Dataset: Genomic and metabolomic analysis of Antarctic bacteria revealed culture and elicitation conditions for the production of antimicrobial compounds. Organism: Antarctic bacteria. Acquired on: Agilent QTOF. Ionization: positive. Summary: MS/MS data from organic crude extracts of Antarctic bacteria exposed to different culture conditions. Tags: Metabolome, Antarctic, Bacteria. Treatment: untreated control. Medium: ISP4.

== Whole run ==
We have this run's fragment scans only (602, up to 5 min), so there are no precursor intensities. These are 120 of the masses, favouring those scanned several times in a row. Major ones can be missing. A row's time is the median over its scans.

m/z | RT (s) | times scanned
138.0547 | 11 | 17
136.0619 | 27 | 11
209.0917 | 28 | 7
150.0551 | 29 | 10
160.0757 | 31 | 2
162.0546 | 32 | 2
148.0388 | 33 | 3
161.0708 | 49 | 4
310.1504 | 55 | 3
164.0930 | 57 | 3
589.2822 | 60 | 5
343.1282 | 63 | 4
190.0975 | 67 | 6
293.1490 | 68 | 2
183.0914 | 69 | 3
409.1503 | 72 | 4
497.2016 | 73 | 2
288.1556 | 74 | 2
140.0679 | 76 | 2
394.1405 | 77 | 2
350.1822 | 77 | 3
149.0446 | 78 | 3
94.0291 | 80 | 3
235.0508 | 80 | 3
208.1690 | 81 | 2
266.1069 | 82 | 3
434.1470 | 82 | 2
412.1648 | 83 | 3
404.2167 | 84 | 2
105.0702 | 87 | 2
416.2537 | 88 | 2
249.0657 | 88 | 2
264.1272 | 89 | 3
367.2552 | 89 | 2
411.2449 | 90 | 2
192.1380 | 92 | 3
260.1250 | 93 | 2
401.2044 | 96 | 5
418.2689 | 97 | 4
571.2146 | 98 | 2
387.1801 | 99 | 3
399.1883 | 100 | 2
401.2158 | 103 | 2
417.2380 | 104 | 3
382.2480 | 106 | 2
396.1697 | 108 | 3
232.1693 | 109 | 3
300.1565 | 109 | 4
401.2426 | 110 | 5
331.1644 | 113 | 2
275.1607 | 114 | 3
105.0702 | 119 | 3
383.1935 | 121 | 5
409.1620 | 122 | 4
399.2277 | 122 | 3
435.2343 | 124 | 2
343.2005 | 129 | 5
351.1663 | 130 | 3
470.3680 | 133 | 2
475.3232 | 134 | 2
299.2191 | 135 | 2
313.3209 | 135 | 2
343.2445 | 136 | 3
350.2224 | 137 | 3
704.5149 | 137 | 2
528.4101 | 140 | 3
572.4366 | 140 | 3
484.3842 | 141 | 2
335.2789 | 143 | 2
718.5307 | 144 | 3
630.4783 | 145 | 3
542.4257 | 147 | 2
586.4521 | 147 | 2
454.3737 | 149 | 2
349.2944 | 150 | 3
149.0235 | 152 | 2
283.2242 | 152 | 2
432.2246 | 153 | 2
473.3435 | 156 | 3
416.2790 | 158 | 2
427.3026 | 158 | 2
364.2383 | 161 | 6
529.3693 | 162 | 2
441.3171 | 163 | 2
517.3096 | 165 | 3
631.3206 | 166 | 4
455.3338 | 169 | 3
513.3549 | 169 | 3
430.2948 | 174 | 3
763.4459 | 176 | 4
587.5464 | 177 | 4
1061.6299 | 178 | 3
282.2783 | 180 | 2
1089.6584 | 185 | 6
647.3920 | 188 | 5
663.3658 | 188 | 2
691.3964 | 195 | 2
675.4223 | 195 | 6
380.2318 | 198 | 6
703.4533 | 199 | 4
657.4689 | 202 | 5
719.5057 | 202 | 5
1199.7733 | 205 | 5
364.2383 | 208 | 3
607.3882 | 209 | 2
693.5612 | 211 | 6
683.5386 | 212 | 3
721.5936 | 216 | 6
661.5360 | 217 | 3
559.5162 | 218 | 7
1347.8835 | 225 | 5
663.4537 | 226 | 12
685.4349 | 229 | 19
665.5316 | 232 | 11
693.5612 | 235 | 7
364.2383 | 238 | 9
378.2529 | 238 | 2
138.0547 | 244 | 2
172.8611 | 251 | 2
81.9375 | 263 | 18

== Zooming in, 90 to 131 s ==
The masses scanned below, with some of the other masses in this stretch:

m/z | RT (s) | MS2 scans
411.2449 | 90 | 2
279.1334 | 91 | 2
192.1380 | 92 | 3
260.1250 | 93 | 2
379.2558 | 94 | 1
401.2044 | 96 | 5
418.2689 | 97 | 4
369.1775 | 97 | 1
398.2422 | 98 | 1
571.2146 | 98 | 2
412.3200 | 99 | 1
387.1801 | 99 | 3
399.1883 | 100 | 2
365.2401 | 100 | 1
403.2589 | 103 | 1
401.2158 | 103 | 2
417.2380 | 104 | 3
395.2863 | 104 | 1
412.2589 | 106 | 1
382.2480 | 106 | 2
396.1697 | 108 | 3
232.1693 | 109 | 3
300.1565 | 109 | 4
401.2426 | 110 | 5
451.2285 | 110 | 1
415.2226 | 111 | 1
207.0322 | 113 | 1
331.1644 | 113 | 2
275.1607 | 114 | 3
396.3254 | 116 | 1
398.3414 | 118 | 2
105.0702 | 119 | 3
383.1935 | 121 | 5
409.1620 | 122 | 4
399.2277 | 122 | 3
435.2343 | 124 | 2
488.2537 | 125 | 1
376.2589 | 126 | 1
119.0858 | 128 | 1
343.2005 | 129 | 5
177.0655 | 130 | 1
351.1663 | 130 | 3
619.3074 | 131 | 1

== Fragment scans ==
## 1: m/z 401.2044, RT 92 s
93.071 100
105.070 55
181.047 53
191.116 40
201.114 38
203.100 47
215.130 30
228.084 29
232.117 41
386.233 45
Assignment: Fragments with one fitting formula: 105.070 C8H9+.

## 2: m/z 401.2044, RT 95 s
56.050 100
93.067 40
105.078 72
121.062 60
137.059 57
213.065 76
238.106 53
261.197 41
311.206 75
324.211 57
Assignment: Fragments with one fitting formula: 56.050 C3H6N+.

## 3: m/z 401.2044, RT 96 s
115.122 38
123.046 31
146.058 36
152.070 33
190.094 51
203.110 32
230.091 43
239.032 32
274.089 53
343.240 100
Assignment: Fragments with one fitting formula: 115.122 C6H15N2+.

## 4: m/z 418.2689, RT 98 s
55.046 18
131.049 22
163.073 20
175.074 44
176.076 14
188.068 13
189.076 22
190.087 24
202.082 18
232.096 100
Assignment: Tentative formulas, best first: C23H36N3O4+, score 0.09.

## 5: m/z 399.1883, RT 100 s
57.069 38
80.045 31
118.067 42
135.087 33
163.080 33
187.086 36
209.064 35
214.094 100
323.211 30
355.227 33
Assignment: Ion formula probably C19H33ClNaO5+. This spectrum alone may not be enough to confirm it.

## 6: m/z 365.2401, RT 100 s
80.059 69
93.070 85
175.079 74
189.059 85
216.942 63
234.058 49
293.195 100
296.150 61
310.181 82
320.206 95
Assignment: Fragments with one fitting formula: 93.070 C7H9+.

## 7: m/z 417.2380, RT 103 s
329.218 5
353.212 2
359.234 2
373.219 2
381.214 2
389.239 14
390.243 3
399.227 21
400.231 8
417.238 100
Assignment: Neutral losses: H2O to 399.227. Tentative formulas, best first: C23H33N2O5+, score 0.82. If right, neutral C23H32N2O5, [M+H]+. Under C23H33N2O5+: assigned product ions: 399.227 C23H31N2O4+, 389.239 C22H33N2O4+, 381.214 C23H29N2O3+, 359.234 C21H31N2O3+.

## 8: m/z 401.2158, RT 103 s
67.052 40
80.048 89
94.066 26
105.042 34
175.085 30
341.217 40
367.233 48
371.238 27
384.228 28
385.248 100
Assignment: Fragments with one fitting formula: 94.066 C6H8N+.

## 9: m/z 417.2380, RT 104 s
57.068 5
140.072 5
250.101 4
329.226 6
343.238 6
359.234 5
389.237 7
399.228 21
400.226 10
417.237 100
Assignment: Neutral losses: H2O to 399.228, C2H2O3 to 343.238. Fragments with one fitting formula: 140.072 C7H10NO2+.

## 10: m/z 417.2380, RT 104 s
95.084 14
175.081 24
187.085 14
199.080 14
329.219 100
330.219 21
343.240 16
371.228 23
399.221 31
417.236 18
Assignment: Neutral losses: C2H2O3 to 343.240.

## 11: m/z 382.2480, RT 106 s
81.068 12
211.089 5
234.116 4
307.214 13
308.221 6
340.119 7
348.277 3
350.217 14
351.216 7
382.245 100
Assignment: Neutral losses: C2H5NO2 to 307.214.

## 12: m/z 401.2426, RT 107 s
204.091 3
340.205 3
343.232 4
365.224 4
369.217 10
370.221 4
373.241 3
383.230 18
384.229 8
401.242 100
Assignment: Neutral losses: H2O to 383.230, CH4O to 369.217, 2 H2O to 365.224.

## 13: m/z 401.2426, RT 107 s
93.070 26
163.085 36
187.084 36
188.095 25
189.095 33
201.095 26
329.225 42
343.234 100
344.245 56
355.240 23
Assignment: Neutral losses: CH2O2 to 355.240. Fragments with one fitting formula: 93.070 C7H9+.

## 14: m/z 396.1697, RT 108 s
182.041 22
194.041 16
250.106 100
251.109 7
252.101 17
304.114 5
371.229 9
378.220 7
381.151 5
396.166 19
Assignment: Ion formula probably C17H26N5O4S+. Confidence 0.70. Class: Purine nucleosides. This scan alone may not settle the call.

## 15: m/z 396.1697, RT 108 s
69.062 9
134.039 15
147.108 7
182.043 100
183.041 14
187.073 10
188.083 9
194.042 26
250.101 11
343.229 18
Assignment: Ion formula probably C17H26N5O4S+. This scan alone may not settle the call. Confidence 0.69.
Peak formulas, by exact mass:
  182.043 C8H8NO4+
  183.041 C7H7N2O4+
  250.101 C12H16N3OS+ (C5H10N2O3 lost)

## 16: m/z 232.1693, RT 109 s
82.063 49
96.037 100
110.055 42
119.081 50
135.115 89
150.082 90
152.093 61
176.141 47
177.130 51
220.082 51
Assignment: Unknown.

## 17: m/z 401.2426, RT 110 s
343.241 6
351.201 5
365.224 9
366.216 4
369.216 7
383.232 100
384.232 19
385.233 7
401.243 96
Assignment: Ion formula probably C23H33N2O4+. Confidence 0.57.
Peak formulas, by exact mass:
  365.224 C23H29N2O2+ (2 H2O lost)
  369.216 C22H29N2O3+ (CH4O lost)
  383.232 C23H31N2O3+ (H2O lost)
  401.243 C23H33N2O4+ (precursor)

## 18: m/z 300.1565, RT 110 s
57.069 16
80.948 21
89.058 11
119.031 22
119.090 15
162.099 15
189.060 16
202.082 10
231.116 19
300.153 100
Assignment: Fragments with one fitting formula: 89.058 C4H9O2+, 57.069 C4H9+.

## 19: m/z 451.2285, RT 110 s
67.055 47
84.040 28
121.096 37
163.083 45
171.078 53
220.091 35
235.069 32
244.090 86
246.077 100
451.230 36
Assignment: Composition C22H36NaO8+; not identified further. This ion alone may not settle the call.

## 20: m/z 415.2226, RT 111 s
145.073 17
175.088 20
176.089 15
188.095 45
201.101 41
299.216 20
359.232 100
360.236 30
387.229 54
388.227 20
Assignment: Neutral losses: CO to 387.229.

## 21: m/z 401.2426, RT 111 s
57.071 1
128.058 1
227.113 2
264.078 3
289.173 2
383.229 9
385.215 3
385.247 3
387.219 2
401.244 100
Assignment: Tentative formulas, best first: C23H33N2O4+, score 0.69. If right, neutral C23H32N2O4, [M+H]+. Under C23H33N2O4+: assigned ions: 385.215 C22H29N2O4+, 383.229 C23H31N2O3+, 57.071 C4H9+.

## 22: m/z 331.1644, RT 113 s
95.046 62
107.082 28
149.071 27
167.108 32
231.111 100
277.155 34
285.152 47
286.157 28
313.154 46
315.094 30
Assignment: Neutral losses: H2O to 313.154. Tentative formulas, best first: C15H27N2O4S+, score 0.13.

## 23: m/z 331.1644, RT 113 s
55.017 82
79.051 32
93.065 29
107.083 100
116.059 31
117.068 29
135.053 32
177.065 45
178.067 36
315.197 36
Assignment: Fragments with one fitting formula: 55.017 C3H3O+.

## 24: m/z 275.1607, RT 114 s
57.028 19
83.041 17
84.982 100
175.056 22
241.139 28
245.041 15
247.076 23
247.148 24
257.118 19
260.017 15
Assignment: Ion formula probably C15H24NaO3+. This ion alone may not settle the call. Some main peaks are unassigned, so the spectrum may be mixed.

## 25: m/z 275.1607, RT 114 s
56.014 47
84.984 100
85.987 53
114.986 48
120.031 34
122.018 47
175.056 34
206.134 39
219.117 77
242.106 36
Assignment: Ion formula probably C15H24NaO3+. This ion alone may not settle the call. Some main peaks are unassigned, so the spectrum may be mixed.

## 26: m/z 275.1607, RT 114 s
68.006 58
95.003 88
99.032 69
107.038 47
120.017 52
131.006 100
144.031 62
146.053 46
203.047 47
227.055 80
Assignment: Ion formula probably C15H24NaO3+. This ion alone may not settle the call. Some main peaks are unassigned, so the spectrum may be mixed.

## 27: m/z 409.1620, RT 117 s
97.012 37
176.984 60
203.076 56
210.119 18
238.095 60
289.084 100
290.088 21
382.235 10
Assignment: Ion formula probably C22H26NaO6+. This scan alone may not settle the call. Confidence 0.72.

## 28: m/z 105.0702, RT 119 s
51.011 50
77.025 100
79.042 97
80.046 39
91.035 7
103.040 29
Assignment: Ion formula probably C8H9+. This scan alone may not settle the call.

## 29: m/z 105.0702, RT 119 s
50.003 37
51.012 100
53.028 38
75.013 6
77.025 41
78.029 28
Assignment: Ion formula probably C8H9+. Some main peaks are unassigned, so the spectrum may be mixed.

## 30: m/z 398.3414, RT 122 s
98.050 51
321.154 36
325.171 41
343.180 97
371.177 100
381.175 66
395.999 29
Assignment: Composition C27H44NO+; not identified further. This scan alone may not settle the call.

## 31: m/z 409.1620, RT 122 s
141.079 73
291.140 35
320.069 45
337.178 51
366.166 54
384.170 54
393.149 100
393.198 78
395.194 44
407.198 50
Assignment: Ion formula probably C22H26NaO6+. This scan alone may not settle the call.

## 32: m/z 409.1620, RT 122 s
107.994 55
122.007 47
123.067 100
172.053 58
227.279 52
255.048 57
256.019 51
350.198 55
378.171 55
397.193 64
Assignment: Ion formula probably C22H26NaO6+. This scan alone may not settle the call. Some main peaks are unassigned, so the spectrum may be mixed.

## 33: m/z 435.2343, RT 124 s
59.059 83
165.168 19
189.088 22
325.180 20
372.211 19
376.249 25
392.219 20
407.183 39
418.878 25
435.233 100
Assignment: Fragments with one fitting formula: 59.059 C2H7N2+.

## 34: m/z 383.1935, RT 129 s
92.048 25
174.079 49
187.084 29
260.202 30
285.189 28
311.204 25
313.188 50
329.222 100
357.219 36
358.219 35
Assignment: Unknown.

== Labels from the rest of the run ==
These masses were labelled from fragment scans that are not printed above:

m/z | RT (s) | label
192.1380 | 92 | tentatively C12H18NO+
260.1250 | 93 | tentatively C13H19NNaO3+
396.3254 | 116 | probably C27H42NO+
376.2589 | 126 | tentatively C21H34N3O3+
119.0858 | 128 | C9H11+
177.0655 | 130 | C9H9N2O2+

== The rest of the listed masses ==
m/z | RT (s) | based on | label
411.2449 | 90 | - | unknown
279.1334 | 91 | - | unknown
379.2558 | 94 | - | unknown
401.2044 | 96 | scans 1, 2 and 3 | unknown
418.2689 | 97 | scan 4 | unknown
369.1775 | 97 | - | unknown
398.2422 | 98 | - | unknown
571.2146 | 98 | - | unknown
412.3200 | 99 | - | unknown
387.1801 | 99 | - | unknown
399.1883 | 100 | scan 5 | tentatively C19H33ClNaO5+
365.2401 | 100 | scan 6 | unknown
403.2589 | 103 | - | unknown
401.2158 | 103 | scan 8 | unknown
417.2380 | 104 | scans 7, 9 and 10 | unknown
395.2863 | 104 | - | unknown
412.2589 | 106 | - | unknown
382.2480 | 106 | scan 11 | unknown
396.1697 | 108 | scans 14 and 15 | tentatively C17H26N5O4S+
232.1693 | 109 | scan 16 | unknown
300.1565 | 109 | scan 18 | unknown
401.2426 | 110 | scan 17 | tentatively C23H33N2O4+
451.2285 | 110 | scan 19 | probably C22H36NaO8+
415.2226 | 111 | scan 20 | unknown
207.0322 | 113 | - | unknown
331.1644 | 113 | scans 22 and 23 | unknown
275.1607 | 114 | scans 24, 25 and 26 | tentatively C15H24NaO3+ (the spectrum may be mixed)
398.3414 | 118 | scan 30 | probably C27H44NO+
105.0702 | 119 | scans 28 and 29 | tentatively C8H9+
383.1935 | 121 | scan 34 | unknown
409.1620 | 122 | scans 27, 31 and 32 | tentatively C22H26NaO6+
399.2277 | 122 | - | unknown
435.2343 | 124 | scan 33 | unknown
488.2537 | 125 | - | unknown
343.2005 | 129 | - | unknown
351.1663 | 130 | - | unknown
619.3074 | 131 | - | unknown